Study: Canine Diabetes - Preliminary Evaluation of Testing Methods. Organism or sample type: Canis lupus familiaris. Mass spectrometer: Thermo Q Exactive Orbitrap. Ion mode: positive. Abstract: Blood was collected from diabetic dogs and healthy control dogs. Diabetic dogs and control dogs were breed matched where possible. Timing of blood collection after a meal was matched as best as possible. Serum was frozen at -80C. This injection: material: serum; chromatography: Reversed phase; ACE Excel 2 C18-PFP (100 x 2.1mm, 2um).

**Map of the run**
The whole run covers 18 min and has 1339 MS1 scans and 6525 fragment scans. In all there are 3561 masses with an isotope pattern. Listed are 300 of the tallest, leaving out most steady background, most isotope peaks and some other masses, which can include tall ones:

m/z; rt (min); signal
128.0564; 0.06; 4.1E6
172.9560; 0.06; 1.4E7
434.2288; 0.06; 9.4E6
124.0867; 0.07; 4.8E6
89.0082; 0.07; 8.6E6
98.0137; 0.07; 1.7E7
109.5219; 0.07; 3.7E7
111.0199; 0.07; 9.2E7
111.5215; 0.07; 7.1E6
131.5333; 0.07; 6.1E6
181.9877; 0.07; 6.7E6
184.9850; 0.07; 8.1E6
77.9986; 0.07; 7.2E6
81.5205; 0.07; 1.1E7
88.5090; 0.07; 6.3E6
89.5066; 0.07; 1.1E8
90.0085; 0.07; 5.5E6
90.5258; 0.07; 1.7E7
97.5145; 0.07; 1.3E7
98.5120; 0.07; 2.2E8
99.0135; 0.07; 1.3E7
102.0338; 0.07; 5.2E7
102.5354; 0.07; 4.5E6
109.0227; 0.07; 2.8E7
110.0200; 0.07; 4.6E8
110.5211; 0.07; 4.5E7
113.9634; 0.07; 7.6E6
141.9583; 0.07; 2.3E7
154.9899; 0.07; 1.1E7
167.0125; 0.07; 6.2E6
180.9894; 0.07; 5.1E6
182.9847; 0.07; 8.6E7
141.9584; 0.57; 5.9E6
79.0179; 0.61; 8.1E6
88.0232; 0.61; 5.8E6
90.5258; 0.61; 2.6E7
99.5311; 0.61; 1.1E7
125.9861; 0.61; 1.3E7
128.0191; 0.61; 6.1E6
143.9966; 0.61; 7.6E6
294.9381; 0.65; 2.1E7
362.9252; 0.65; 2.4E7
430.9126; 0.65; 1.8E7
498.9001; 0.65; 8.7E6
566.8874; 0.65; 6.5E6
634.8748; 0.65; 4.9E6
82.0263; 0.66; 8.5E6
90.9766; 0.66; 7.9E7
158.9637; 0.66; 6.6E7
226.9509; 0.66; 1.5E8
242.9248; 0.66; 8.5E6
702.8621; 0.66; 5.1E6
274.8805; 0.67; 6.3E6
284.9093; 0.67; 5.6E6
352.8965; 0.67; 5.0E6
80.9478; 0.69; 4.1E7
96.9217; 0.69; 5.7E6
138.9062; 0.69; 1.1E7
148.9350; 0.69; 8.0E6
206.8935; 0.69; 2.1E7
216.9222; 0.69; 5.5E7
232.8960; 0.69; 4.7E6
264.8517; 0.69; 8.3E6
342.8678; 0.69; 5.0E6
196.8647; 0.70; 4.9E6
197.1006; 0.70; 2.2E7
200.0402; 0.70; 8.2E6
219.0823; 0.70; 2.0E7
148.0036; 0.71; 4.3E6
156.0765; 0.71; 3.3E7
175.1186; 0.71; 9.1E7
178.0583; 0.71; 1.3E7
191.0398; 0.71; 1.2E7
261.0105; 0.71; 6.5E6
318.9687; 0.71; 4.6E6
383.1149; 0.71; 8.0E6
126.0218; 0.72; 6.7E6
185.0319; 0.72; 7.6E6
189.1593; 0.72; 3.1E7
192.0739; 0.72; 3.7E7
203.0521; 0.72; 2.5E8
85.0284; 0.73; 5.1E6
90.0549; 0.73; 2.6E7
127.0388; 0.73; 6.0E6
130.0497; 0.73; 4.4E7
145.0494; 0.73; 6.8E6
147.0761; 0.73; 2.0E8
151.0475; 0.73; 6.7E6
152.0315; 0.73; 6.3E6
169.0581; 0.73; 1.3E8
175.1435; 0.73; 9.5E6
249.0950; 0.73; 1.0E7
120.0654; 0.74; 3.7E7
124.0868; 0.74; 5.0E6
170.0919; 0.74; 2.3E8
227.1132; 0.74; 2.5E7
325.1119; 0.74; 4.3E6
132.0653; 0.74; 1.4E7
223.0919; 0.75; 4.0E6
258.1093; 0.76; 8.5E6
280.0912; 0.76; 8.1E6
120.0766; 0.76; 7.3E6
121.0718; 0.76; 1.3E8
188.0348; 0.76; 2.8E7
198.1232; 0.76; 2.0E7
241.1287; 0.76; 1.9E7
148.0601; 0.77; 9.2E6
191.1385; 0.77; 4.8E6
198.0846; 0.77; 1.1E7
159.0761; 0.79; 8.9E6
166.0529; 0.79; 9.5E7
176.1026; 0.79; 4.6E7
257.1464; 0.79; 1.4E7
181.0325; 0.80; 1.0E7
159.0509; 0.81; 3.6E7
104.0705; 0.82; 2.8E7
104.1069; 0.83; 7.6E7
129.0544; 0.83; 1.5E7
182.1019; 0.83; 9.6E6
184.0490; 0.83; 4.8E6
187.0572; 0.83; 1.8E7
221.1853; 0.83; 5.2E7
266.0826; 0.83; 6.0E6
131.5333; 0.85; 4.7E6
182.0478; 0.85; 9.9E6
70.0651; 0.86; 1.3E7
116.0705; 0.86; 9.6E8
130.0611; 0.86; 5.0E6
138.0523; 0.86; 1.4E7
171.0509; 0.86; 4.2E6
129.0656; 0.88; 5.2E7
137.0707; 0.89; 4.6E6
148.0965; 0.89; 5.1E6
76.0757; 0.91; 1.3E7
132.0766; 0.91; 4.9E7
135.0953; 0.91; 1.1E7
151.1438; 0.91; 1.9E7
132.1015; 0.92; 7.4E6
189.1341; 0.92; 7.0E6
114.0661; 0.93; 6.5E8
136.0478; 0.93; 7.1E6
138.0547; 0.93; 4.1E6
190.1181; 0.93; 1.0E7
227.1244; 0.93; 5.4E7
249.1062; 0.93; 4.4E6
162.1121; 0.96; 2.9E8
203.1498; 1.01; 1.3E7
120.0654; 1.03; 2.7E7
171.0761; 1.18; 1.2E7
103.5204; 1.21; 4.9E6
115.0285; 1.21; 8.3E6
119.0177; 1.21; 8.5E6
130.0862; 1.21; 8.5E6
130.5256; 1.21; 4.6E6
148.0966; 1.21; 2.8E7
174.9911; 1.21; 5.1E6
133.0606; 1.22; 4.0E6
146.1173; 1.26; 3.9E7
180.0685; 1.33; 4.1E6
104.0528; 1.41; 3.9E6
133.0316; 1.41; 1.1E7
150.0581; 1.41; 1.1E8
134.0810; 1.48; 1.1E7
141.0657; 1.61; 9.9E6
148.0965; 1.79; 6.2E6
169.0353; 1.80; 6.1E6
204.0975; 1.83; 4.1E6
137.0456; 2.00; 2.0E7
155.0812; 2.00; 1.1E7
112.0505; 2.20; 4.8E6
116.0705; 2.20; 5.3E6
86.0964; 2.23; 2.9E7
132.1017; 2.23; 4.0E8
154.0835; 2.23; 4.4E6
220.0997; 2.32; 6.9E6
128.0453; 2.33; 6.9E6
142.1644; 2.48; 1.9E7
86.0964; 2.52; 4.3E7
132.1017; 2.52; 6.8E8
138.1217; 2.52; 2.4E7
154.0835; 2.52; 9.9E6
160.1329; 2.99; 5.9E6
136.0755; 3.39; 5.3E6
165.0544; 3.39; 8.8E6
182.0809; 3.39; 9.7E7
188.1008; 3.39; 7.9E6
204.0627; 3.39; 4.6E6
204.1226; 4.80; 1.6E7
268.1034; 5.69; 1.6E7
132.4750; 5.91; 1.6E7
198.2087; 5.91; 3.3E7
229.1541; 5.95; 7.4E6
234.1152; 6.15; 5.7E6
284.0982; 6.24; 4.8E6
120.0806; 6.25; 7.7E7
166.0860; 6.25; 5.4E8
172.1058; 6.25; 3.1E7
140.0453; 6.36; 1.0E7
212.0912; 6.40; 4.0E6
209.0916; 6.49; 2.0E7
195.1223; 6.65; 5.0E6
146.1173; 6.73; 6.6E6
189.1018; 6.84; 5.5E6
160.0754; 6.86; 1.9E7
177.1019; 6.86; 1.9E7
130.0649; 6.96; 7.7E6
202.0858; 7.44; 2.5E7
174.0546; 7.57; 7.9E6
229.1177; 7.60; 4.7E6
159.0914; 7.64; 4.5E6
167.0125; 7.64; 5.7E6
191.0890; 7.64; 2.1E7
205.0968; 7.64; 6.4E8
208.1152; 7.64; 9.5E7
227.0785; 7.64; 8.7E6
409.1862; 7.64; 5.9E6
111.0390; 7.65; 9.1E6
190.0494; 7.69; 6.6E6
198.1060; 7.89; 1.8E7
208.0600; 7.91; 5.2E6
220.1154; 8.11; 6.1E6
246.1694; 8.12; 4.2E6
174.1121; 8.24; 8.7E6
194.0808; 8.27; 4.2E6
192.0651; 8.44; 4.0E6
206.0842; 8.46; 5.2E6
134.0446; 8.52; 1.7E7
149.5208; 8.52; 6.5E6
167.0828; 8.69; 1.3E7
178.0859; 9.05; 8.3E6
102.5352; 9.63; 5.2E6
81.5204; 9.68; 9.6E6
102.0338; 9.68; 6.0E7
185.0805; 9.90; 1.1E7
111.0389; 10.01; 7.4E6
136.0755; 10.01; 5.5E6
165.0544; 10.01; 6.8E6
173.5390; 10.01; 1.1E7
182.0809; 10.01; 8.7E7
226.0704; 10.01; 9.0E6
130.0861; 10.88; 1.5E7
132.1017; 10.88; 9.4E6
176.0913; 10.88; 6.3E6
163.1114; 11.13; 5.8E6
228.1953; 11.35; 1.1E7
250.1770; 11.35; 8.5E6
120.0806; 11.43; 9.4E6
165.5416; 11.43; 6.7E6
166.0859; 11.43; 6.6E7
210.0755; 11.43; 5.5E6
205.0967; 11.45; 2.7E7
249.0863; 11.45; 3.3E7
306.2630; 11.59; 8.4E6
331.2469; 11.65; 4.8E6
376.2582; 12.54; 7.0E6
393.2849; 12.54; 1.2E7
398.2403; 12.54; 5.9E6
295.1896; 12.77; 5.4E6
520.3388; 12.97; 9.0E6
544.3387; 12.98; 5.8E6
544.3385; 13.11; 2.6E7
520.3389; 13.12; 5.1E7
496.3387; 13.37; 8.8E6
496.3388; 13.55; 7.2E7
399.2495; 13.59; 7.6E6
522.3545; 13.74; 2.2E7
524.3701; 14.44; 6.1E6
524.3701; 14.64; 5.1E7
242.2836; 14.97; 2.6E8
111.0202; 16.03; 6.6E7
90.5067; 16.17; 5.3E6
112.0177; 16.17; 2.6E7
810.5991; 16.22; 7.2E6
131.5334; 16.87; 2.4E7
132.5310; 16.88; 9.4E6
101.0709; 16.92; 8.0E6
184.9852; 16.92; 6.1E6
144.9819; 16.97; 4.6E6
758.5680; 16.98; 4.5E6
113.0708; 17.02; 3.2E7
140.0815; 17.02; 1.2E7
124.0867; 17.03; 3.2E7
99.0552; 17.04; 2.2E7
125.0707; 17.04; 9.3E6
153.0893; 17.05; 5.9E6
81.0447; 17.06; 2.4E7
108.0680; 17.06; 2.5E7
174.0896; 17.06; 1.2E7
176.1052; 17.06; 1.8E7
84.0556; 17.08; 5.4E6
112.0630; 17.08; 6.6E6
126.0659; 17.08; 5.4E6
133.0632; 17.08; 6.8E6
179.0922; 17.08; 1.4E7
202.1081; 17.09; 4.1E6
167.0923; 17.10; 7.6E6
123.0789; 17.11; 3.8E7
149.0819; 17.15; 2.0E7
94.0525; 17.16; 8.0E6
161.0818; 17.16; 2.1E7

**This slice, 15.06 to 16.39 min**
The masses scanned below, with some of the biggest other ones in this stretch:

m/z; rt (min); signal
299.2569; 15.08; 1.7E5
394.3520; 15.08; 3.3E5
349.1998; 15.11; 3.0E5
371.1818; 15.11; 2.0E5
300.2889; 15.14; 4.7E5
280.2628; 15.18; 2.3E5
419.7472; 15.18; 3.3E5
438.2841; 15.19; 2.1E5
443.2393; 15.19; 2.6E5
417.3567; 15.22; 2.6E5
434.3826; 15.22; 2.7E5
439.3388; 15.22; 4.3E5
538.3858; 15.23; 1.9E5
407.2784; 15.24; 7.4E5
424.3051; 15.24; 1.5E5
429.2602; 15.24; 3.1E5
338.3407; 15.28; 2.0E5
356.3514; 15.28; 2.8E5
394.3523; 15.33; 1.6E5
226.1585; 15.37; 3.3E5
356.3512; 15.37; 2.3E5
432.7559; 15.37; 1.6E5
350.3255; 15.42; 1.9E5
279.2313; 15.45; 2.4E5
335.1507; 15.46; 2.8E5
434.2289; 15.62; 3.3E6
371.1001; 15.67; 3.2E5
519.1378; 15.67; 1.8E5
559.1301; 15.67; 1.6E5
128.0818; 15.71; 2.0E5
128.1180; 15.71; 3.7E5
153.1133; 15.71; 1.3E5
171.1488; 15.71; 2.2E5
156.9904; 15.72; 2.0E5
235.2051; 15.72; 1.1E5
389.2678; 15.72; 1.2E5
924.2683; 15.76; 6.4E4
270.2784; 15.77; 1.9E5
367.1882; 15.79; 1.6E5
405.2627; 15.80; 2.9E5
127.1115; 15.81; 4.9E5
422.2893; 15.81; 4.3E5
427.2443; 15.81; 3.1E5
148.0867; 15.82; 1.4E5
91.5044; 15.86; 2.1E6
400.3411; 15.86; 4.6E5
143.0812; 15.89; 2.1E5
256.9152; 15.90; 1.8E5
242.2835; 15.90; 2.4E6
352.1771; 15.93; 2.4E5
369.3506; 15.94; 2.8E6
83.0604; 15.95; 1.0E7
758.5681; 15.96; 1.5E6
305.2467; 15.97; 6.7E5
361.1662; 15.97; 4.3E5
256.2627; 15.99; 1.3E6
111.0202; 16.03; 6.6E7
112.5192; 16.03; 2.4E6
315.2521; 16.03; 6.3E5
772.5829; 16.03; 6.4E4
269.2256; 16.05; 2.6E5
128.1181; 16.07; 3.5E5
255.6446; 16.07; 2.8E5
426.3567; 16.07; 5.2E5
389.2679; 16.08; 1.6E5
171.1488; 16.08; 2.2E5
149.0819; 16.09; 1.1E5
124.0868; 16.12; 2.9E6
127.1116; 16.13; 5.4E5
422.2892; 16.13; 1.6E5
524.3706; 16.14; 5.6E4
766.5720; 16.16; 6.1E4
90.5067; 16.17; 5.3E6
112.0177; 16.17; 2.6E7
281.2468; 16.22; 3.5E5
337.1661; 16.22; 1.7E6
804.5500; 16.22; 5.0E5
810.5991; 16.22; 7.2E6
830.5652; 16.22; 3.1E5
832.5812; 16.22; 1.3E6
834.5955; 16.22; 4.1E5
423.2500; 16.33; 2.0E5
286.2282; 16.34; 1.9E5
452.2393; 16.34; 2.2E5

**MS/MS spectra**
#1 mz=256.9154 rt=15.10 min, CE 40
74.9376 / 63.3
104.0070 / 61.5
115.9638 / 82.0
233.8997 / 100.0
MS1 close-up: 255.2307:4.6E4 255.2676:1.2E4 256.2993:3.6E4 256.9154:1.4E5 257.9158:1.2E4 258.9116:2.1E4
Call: Reads as inorganic or metal-containing ion. Estimated probability 0.65.

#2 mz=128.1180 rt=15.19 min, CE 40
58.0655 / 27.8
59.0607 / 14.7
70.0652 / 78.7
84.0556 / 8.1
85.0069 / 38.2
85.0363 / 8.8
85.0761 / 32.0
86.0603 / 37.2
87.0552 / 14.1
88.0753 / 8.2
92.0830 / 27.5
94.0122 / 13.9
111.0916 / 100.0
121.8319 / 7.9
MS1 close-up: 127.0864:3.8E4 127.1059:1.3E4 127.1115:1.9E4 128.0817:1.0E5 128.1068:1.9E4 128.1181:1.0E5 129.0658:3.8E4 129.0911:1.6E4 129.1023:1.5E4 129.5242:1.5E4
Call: Best ion formula, uncertain: C6H14N3+. This spectrum alone may not be enough to confirm it. Estimated probability 0.84. The spectrum may be mixed.
Peaks:
  58.0655 C3H8N+ (loss of C3H6N2)
  59.0607 C2H7N2+ (loss of C4H7N)
  70.0652 C4H8N+ (loss of C2H6N2)
  84.0556 C3H6N3+ (loss of C3H8)
  85.0761 C4H9N2+ (loss of C2H5N)
  111.0916 C6H11N2+ (loss of NH3)
Possible structures for C6H13N3 [M+H]+ (probability):
  2-(2-methyl-4,5-dihydroimidazol-1-yl)ethanamine, CC1=NCCN1CCN (0.16)
  (2-methyl-1,4,5,6-tetrahydropyrimidin-6-yl)methanamine, CC1=NCCC(CN)N1 (0.09)
  none of these (0.75)

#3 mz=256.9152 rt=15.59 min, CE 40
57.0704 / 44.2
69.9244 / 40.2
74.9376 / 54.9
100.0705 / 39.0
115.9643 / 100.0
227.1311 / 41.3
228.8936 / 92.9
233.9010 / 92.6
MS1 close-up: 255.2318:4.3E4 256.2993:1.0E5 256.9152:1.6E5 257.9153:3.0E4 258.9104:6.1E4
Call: Reads as inorganic or metal-containing ion. Estimated probability 0.80.

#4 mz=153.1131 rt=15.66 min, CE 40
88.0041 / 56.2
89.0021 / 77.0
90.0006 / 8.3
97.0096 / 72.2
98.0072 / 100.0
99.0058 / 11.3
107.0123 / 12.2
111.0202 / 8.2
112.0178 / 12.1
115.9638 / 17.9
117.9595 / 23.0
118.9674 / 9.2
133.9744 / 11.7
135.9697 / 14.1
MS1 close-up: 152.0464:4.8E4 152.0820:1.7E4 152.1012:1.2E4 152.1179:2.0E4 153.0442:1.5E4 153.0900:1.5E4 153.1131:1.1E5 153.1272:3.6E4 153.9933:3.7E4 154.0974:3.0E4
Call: Best ion formula, uncertain: C7H13N4+. Another ion of the same compound would help confirm this. Much of the strong signal is not assigned to this ion.

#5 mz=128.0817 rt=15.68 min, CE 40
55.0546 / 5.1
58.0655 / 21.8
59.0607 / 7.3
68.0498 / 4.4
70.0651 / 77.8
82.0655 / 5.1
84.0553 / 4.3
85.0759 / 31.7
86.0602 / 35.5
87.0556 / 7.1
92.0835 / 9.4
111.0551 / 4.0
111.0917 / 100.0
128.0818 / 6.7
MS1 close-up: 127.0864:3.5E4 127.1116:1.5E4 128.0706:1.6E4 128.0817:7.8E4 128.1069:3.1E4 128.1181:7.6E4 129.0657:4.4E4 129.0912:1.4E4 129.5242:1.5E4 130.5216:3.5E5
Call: Best ion formula, uncertain: C5H10N3O+. Estimated probability 0.80. The spectrum may be mixed.
Peaks:
  55.0546 C4H7+ (loss of CH3N3O)
  58.0655 C3H8N+ (loss of C2H2N2O)
  59.0607 C2H7N2+ (loss of C3H3NO)
  68.0498 C4H6N+ (loss of CH4N2O)
  70.0651 C4H8N+ (loss of CH2N2O)
  84.0553 C3H6N3+ (loss of C2H4O)
  85.0759 C4H9N2+ (loss of HNCO)
  86.0602 C4H8NO+ (loss of CH2N2)
  87.0556 C3H7N2O+ (loss of C2H3N)
  111.0551 C5H7N2O+ (loss of NH3)
  128.0818 C5H10N3O+ (precursor)

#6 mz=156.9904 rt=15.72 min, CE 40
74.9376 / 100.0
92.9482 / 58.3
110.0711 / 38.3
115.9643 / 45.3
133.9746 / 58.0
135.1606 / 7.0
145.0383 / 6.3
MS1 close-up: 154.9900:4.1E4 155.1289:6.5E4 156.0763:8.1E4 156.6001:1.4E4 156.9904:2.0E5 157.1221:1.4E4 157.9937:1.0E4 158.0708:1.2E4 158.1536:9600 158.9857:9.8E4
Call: Reads as inorganic or metal-containing ion. Estimated probability 0.80.

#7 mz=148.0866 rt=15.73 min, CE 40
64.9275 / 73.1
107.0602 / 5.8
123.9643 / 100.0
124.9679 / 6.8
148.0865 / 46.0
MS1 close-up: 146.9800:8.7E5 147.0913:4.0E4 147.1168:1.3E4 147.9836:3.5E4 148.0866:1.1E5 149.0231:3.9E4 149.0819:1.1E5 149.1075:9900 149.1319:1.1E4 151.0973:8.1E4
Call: Best ion formula, uncertain: C8H10N3+. Much of the strong signal is not assigned to this ion.

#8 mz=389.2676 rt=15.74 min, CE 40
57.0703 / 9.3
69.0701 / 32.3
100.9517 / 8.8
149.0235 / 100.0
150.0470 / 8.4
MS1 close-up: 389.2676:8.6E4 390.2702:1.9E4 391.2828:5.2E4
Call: Best ion formula, uncertain: C24H37O4+. Estimated probability 0.89. Class: Benzene and substituted derivatives.
Peaks:
  57.0703 C4H9+
  69.0701 C5H9+
  149.0235 C8H5O3+
Possible structures for C24H36O4 [M+H]+ (probability):
  2-[(E)-hexadec-4-enoxy]carbonylbenzoic acid, CCCCCCCCCCCC=CCCCOC(=O)c1ccccc1C(=O)O (0.16)
  2-O-(2-cyclohexylethyl) 1-O-octyl benzene-1,2-dicarboxylate, CCCCCCCCOC(=O)c1ccccc1C(=O)OCCC1CCCCC1 (0.04)
  none of these (0.80)

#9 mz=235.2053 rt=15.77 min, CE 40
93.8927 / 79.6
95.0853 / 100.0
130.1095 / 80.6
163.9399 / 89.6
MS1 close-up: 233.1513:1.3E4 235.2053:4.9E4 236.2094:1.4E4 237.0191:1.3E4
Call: Composition C16H27O+; not identified further. A better scan would help confirm this. Much of the strong signal is not assigned to this ion.

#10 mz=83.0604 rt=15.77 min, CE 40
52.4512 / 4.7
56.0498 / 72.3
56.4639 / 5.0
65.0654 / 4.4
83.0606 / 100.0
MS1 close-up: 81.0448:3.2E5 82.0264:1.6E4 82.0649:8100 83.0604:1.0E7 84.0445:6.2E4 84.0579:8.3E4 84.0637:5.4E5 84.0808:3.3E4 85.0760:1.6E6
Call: C4H7N2+; most likely C4H6N2 as [M+H]+. No structure assigned. A better scan would help confirm this. Estimated probability 0.73.
Peaks:
  56.0498 C3H6N+ (loss of HCN)
  83.0606 C4H7N2+ (precursor)
Possible structures for C4H6N2 [M+H]+ (probability):
  Fomepizole, Cc1cn[nH]c1 (0.37)
  1-Methylimidazole, Cn1ccnc1 (0.09)
  4-methylimidazole, Cc1cnc[nH]1 (0.06)
  none of these (0.48)

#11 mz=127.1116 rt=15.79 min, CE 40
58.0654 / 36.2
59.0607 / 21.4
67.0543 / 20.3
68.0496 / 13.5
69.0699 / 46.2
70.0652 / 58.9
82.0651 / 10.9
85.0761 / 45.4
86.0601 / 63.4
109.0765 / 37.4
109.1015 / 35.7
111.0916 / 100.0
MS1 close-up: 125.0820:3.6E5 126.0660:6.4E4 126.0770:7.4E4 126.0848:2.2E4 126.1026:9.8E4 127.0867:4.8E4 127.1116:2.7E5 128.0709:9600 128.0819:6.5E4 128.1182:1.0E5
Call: Losses from the precursor: H2O to 109.1015.

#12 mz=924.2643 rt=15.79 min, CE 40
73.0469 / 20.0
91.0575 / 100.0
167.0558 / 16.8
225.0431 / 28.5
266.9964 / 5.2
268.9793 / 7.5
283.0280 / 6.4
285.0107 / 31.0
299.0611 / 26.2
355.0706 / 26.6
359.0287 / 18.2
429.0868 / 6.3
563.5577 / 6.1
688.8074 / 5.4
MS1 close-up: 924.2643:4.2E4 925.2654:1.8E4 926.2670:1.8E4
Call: Reads as siloxane background ion. Estimated probability 0.95.

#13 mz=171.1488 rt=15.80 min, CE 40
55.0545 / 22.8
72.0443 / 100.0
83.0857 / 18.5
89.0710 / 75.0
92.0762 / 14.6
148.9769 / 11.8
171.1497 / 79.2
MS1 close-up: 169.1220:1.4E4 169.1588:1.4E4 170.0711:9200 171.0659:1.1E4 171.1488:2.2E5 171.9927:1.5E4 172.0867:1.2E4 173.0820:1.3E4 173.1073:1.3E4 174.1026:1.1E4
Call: C9H19N2O+; most likely C9H18N2O as [M+H]+. No structure assigned. Estimated probability 0.90.
Peaks:
  55.0545 C4H7+
  72.0443 C3H6NO+ (loss of C6H13N)
  83.0857 C6H11+ (loss of C3H8N2O)
  89.0710 C3H9N2O+ (loss of C6H10)
  171.1497 C9H19N2O+ (precursor)
Possible structures for C9H18N2O [M+H]+ (probability):
  3-Cyclohexyl-1,1-dimethylurea, CN(C)C(=O)NC1CCCCC1 (0.28)
  none of these (0.72)

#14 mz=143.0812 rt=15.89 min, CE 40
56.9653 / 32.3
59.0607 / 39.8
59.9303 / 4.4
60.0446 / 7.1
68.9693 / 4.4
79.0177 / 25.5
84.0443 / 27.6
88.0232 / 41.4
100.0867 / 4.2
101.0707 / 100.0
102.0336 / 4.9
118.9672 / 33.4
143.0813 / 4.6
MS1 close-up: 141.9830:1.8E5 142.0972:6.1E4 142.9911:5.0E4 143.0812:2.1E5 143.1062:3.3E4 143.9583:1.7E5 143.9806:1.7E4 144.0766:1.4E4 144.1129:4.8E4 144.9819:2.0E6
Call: C6H11N2O2+; most likely C6H10N2O2 as [M+H]+. No structure assigned. Estimated probability 0.81.
Peaks:
  59.0607 C2H7N2+ (loss of C4H4O2)
  60.0446 C2H6NO+ (loss of C4H5NO)
  79.0177 C5H3O+
  84.0443 C4H6NO+ (loss of C2H5NO)
  101.0707 C4H9N2O+ (loss of C2H2O)
  143.0813 C6H11N2O2+ (precursor)
Possible structures for C6H10N2O2 [M+H]+ (probability):
  N-[(Z)-2-acetamidoethenyl]acetamide, CC(=O)NC=CNC(C)=O (0.21)
  CC(=O)N=C(C)NC(C)=O (in silico) (0.05)
  CC(=O)N1CCN1C(C)=O (in silico) (0.05)
  none of these (0.69)

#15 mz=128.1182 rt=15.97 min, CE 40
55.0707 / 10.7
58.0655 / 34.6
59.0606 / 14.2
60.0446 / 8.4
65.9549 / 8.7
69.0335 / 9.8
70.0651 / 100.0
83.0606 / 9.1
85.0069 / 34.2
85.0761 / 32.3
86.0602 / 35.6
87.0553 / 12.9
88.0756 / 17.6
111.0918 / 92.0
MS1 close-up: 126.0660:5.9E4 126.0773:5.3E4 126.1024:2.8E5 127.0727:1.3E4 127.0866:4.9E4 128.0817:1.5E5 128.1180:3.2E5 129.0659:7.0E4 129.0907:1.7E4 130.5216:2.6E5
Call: C6H14N3+; most likely C6H13N3 as [M+H]+. No structure assigned. Estimated probability 0.86.
Peaks:
  58.0655 C3H8N+ (loss of C3H6N2)
  59.0606 C2H7N2+ (loss of C4H7N)
  70.0651 C4H8N+ (loss of C2H6N2)
  83.0606 C4H7N2+ (loss of C2H7N)
  85.0761 C4H9N2+ (loss of C2H5N)
  111.0918 C6H11N2+ (loss of NH3)
Possible structures for C6H13N3 [M+H]+ (probability):
  2-(2-methyl-4,5-dihydroimidazol-1-yl)ethanamine, CC1=NCCN1CCN (0.23)
  (2-methyl-1,4,5,6-tetrahydropyrimidin-6-yl)methanamine, CC1=NCCC(CN)N1 (0.06)
  2,6-dimethyl-1,4,5,6-tetrahydropyrimidin-4-amine, CC1=NC(N)CC(C)N1 (0.04)
  none of these (0.67)

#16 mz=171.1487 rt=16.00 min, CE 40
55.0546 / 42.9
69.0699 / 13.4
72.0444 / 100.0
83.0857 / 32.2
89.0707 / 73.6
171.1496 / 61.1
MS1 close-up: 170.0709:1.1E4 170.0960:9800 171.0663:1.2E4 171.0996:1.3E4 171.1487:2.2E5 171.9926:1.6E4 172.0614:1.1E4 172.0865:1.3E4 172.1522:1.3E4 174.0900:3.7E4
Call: C9H19N2O+; most likely C9H18N2O as [M+H]+. No structure assigned. Estimated probability 0.98.
Peaks:
  55.0546 C4H7+
  69.0699 C5H9+
  72.0444 C3H6NO+ (loss of C6H13N)
  83.0857 C6H11+ (loss of C3H8N2O)
  89.0707 C3H9N2O+ (loss of C6H10)
  171.1496 C9H19N2O+ (precursor)
Possible structures for C9H18N2O [M+H]+ (probability):
  3-Cyclohexyl-1,1-dimethylurea, CN(C)C(=O)NC1CCCCC1 (0.26)
  none of these (0.74)

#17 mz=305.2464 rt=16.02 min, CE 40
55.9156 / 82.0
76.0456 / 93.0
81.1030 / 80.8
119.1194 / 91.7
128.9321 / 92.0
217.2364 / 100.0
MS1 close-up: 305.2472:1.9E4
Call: Best ion formula, uncertain: C20H33O2+. A better scan would help confirm this. Much of the strong signal is not assigned to this ion.

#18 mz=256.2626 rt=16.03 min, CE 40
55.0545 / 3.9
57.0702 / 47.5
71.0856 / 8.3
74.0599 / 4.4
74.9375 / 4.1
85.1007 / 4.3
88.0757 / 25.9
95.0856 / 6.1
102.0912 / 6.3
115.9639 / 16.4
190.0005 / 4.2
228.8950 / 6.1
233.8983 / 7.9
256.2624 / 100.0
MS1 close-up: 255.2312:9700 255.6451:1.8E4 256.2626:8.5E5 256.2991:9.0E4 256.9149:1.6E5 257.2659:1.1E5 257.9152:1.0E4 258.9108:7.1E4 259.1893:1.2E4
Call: [M+H]+ of C16H33NO; probably Palmitamide, CCCCCCCCCCCCCCCC(N)=O or a near isomer. Estimated probability 0.71. Class: Fatty Acyls.
Peaks:
  55.0545 C4H7+
  57.0702 C4H9+
  71.0856 C5H11+
  74.0599 C3H8NO+
  85.1007 C6H13+
  88.0757 C4H10NO+
  95.0856 C7H11+
  102.0912 C5H12NO+
  256.2624 C16H34NO+ (precursor)

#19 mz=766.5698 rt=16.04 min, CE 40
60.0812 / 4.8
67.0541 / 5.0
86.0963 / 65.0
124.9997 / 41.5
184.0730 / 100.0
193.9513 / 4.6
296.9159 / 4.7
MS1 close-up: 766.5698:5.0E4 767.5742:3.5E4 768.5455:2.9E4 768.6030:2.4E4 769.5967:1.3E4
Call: [M+H]+ of PC O-36:5, C44H80NO7P (rule-based lipid annotation).
Peaks:
  60.0812 C3H10N+
  67.0541 C5H7+
  86.0963 C5H12N+
  124.9997 C2H6O4P+
  184.0730 C5H15NO4P+

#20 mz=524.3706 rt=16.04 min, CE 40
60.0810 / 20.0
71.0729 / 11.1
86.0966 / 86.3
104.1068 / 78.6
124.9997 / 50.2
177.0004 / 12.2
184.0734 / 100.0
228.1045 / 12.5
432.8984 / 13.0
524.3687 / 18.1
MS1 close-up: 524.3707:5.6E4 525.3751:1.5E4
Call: Level 3: LPC 18:0 | C26H54NO7P | [M+H]+.
Peaks:
  60.0810 C3H10N+
  86.0966 C5H12N+
  104.1068 C5H14NO+
  124.9997 C2H6O4P+
  184.0734 C5H15NO4P+
  524.3687 C26H55NO7P+ (precursor)

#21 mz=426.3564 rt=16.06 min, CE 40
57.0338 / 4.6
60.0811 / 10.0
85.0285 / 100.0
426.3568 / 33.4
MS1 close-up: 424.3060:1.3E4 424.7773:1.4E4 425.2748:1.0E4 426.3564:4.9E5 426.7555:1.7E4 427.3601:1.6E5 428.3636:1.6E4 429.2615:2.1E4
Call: Composition C25H48NO4+; not identified further. Estimated probability 1.00. Class: Fatty Acyls.
Peaks:
  57.0338 C3H5O+
  60.0811 C3H10N+
  85.0285 C4H5O2+
  426.3568 C25H48NO4+ (precursor)

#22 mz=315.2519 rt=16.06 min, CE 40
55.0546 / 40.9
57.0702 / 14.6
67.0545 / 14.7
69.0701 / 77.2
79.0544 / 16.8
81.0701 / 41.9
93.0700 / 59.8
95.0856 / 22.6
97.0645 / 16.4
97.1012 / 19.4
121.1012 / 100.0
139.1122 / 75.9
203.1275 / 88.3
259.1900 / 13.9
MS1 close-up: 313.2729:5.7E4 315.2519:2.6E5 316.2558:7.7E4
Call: Putatively Dibutyl sebacate (C18H34O4, [M+H]+): CCCCOC(=O)CCCCCCCCC(=O)OCCCC. Class: Lipids and lipid-like molecules / Fatty Acyls.
Peaks:
  55.0546 C4H7+
  57.0702 C4H9+
  67.0545 C5H7+
  69.0701 C5H9+
  79.0544 C6H7+
  81.0701 C6H9+
  93.0700 C7H9+
  95.0856 C7H11+
  97.0645 C6H9O+
  97.1012 C7H13+
  121.1012 C9H13+
  139.1122 C9H15O+
  203.1275 C10H19O4+
  259.1900 C14H27O4+ (loss of C4H8)

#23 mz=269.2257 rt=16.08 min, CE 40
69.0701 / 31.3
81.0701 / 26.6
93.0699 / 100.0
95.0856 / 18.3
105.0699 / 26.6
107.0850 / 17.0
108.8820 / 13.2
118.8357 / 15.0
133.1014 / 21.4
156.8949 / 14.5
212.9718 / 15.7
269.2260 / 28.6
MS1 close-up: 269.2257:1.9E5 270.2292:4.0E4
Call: Best ion formula, uncertain: C20H29+. Estimated probability 0.83.
Peaks:
  69.0701 C5H9+
  81.0701 C6H9+
  93.0699 C7H9+
  95.0856 C7H11+
  105.0699 C8H9+
  107.0850 C8H11+
  133.1014 C10H13+
  269.2260 C20H29+ (precursor)

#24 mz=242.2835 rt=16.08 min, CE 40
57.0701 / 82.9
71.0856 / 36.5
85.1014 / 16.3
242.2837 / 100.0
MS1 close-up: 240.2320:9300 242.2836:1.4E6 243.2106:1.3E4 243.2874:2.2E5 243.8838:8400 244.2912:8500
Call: Composition C16H36N+; not identified further. Estimated probability 1.00. Class: Organonitrogen compounds.
Peaks:
  57.0701 C4H9+
  71.0856 C5H11+
  85.1014 C6H13+
  242.2837 C16H36N+ (precursor)

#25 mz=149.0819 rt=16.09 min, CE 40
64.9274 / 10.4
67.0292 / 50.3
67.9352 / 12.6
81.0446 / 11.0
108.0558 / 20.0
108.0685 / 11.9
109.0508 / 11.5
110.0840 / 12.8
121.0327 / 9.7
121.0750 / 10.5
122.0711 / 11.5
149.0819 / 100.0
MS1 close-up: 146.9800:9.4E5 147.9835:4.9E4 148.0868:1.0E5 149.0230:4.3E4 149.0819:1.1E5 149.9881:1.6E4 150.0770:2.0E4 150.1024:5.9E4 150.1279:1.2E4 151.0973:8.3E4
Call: Composition C7H9N4+; not identified further. Estimated probability 1.00.
Peaks:
  67.0292 C3H3N2+ (loss of C4H6N2)
  81.0446 C4H5N2+ (loss of C3H4N2)
  108.0558 C5H6N3+ (loss of C2H3N)
  108.0685 C6H8N2+•
  109.0508 C4H5N4+ (loss of C3H4)
  122.0711 C6H8N3+ (loss of HCN)
  149.0819 C7H9N4+ (precursor)

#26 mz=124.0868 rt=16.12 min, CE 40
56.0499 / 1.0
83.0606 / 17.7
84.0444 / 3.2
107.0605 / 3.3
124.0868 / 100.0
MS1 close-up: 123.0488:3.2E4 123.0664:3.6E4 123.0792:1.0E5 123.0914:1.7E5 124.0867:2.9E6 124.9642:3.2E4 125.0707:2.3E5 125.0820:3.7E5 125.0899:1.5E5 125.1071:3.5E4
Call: Composition C6H10N3+; not identified further. Estimated probability 1.00.
Peaks:
  56.0499 C3H6N+ (loss of C3H4N2)
  83.0606 C4H7N2+ (loss of C2H3N)
  107.0605 C6H7N2+ (loss of NH3)
  124.0868 C6H10N3+ (precursor)

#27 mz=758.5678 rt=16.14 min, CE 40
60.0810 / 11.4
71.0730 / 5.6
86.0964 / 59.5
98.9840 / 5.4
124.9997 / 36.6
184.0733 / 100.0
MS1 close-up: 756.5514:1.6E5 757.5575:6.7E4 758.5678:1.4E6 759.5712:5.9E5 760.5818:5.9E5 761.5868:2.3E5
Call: [M+H]+ of PC 34:2, C42H80NO8P (rule-based lipid annotation).
Peaks:
  60.0810 C3H10N+
  86.0964 C5H12N+
  98.9840 H4O4P+
  124.9997 C2H6O4P+
  184.0733 C5H15NO4P+

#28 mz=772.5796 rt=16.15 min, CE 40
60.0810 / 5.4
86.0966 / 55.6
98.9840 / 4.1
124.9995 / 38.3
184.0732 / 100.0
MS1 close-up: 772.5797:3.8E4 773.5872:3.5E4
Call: Best ion formula, uncertain: C43H83NO8P+.
Peaks:
  60.0810 C3H10N+
  86.0966 C5H12N+
  98.9840 H4O4P+
  124.9995 C2H6O4P+
  184.0732 C5H15NO4P+

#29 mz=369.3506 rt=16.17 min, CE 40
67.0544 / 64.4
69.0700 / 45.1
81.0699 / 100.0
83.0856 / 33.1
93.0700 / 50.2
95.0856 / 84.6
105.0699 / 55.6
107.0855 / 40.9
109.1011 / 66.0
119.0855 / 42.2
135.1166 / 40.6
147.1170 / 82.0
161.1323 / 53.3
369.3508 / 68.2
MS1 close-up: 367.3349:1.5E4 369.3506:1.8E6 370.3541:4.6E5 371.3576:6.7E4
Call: Composition C27H45+; not identified further. Estimated probability 1.00. Class: Steroids and steroid derivatives.
Peaks:
  67.0544 C5H7+
  69.0700 C5H9+
  81.0699 C6H9+
  83.0856 C6H11+
  93.0700 C7H9+
  95.0856 C7H11+
  105.0699 C8H9+
  107.0855 C8H11+
  109.1011 C8H13+
  119.0855 C9H11+
  135.1166 C10H15+
  147.1170 C11H15+
  161.1323 C12H17+
  369.3508 C27H45+ (precursor)

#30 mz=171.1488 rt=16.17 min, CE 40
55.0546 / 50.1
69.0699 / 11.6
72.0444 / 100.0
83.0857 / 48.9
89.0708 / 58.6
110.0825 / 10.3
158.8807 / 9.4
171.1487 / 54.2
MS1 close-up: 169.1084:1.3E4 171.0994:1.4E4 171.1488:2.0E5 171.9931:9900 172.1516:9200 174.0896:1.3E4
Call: C9H19N2O+; most likely C9H18N2O as [M+H]+. No structure assigned. Estimated probability 0.88.
Peaks:
  55.0546 C4H7+
  69.0699 C5H9+
  72.0444 C3H6NO+ (loss of C6H13N)
  83.0857 C6H11+ (loss of C3H8N2O)
  89.0708 C3H9N2O+ (loss of C6H10)
  171.1487 C9H19N2O+ (precursor)
Possible structures for C9H18N2O [M+H]+ (probability):
  3-Cyclohexyl-1,1-dimethylurea, CN(C)C(=O)NC1CCCCC1 (0.27)
  none of these (0.73)

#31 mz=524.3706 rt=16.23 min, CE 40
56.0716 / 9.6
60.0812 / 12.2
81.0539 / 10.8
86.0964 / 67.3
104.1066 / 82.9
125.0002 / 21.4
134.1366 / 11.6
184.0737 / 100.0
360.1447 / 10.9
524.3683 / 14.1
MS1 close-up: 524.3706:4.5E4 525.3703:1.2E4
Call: Fragments are those of a lysophosphatidylcholine. Mass fits LPC 18:0, C26H54NO7P, as [M+H]+.
Peaks:
  60.0812 C3H10N+
  86.0964 C5H12N+
  104.1066 C5H14NO+
  125.0002 C2H6O4P+
  184.0737 C5H15NO4P+
  524.3683 C26H55NO7P+ (precursor)

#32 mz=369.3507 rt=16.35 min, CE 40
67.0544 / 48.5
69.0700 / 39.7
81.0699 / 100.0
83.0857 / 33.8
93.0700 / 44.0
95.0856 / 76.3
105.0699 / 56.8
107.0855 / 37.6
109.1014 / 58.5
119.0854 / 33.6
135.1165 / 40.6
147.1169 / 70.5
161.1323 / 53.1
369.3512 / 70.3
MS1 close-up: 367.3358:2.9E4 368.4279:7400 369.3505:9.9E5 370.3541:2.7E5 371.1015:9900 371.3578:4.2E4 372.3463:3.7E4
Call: Composition C27H45+; not identified further. Estimated probability 1.00. Class: Steroids and steroid derivatives.
Peaks:
  67.0544 C5H7+
  69.0700 C5H9+
  81.0699 C6H9+
  83.0857 C6H11+
  93.0700 C7H9+
  95.0856 C7H11+
  105.0699 C8H9+
  107.0855 C8H11+
  109.1014 C8H13+
  119.0854 C9H11+
  135.1165 C10H15+
  147.1169 C11H15+
  161.1323 C12H17+
  369.3512 C27H45+ (precursor)

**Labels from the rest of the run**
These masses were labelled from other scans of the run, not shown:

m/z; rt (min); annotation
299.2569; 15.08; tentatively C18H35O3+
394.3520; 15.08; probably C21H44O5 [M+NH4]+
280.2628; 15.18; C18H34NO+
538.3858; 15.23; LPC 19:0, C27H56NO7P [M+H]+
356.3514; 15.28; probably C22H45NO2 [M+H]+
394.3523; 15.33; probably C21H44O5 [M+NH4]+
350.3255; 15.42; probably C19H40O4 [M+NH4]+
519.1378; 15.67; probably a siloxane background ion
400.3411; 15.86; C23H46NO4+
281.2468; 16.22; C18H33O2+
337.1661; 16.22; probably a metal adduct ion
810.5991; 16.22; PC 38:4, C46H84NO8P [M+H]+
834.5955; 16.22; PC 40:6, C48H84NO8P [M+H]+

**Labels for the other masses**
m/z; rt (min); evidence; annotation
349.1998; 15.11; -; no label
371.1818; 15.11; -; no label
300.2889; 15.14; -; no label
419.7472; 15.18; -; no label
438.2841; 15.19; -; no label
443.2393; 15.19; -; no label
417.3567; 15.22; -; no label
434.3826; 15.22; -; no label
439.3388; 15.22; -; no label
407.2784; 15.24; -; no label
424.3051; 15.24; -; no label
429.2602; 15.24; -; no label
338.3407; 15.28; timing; probably [M+H-H2O]+ of the molecule that gives 356.3514 (C22H45NO2)
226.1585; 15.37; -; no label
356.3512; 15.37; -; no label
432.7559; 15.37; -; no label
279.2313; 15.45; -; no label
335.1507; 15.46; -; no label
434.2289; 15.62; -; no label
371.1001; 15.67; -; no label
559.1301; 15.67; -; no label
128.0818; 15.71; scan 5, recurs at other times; tentatively C5H10N3O+ (the spectrum may be mixed) (perhaps background, or a peak's tail)
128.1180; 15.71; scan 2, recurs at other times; tentatively C6H14N3+ (the spectrum may be mixed) (perhaps background, or a peak's tail)
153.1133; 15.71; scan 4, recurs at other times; tentatively C7H13N4+ (the spectrum may be mixed) (perhaps background, or a peak's tail)
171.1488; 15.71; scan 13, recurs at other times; probably C9H18N2O [M+H]+ (perhaps background, or a peak's tail)
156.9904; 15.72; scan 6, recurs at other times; probably an inorganic or metal-containing ion (perhaps background, or a peak's tail)
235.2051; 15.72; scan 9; probably C16H27O+ (the spectrum may be mixed)
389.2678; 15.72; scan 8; tentatively C24H37O4+
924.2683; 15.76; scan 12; probably a siloxane background ion
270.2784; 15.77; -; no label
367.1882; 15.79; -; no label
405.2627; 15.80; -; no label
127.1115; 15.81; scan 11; no label
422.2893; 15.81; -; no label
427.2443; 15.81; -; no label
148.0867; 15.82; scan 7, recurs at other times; tentatively C8H10N3+ (the spectrum may be mixed) (perhaps background, or a peak's tail)
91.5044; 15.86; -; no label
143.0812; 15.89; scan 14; probably C6H10N2O2 [M+H]+
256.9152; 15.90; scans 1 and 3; probably an inorganic or metal-containing ion
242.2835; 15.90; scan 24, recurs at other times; C16H36N+ (perhaps background, or a peak's tail)
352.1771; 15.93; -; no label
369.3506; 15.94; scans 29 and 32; C27H45+
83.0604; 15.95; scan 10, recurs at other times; probably C4H6N2 [M+H]+ (perhaps background, or a peak's tail)
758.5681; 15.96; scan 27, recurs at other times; PC 34:2, C42H80NO8P [M+H]+ (perhaps background, or a peak's tail)
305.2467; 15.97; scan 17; tentatively C20H33O2+ (the spectrum may be mixed)
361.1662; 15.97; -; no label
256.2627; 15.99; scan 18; likely Palmitamide or an isomer, C16H33NO [M+H]+, usually a lab contaminant
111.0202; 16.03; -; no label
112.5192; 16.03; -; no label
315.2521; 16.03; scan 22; putatively Dibutyl sebacate, C18H34O4 [M+H]+, usually a lab contaminant
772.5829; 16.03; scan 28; tentatively C43H83NO8P+
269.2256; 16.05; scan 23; tentatively C20H29+
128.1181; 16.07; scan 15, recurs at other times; probably C6H13N3 [M+H]+ (perhaps background, or a peak's tail)
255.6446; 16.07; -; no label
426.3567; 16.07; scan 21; C25H48NO4+
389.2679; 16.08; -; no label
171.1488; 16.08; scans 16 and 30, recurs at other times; probably C9H18N2O [M+H]+ (perhaps background, or a peak's tail)
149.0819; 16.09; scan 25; C7H9N4+
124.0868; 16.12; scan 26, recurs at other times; C6H10N3+ (perhaps background, or a peak's tail)
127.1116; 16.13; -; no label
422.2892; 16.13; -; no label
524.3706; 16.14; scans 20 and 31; LPC 18:0, C26H54NO7P [M+H]+
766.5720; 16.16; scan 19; PC O-36:5, C44H80NO7P [M+H]+
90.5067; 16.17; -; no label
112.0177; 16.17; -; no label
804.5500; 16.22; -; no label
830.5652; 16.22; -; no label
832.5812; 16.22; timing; probably [M+Na]+ of the molecule that gives 810.5991 (PC 38:4)
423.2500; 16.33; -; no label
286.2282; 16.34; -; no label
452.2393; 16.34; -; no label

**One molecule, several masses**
- At 15.28 min, 2 masses probably come from one molecule, C22H45NO2: 356.3514 [M+H]+ and 338.3407 [M+H-H2O]+.
- At 16.22 min, 2 masses probably come from one molecule, PC 38:4 (C46H84NO8P): 810.5991 [M+H]+ and 832.5812 [M+Na]+.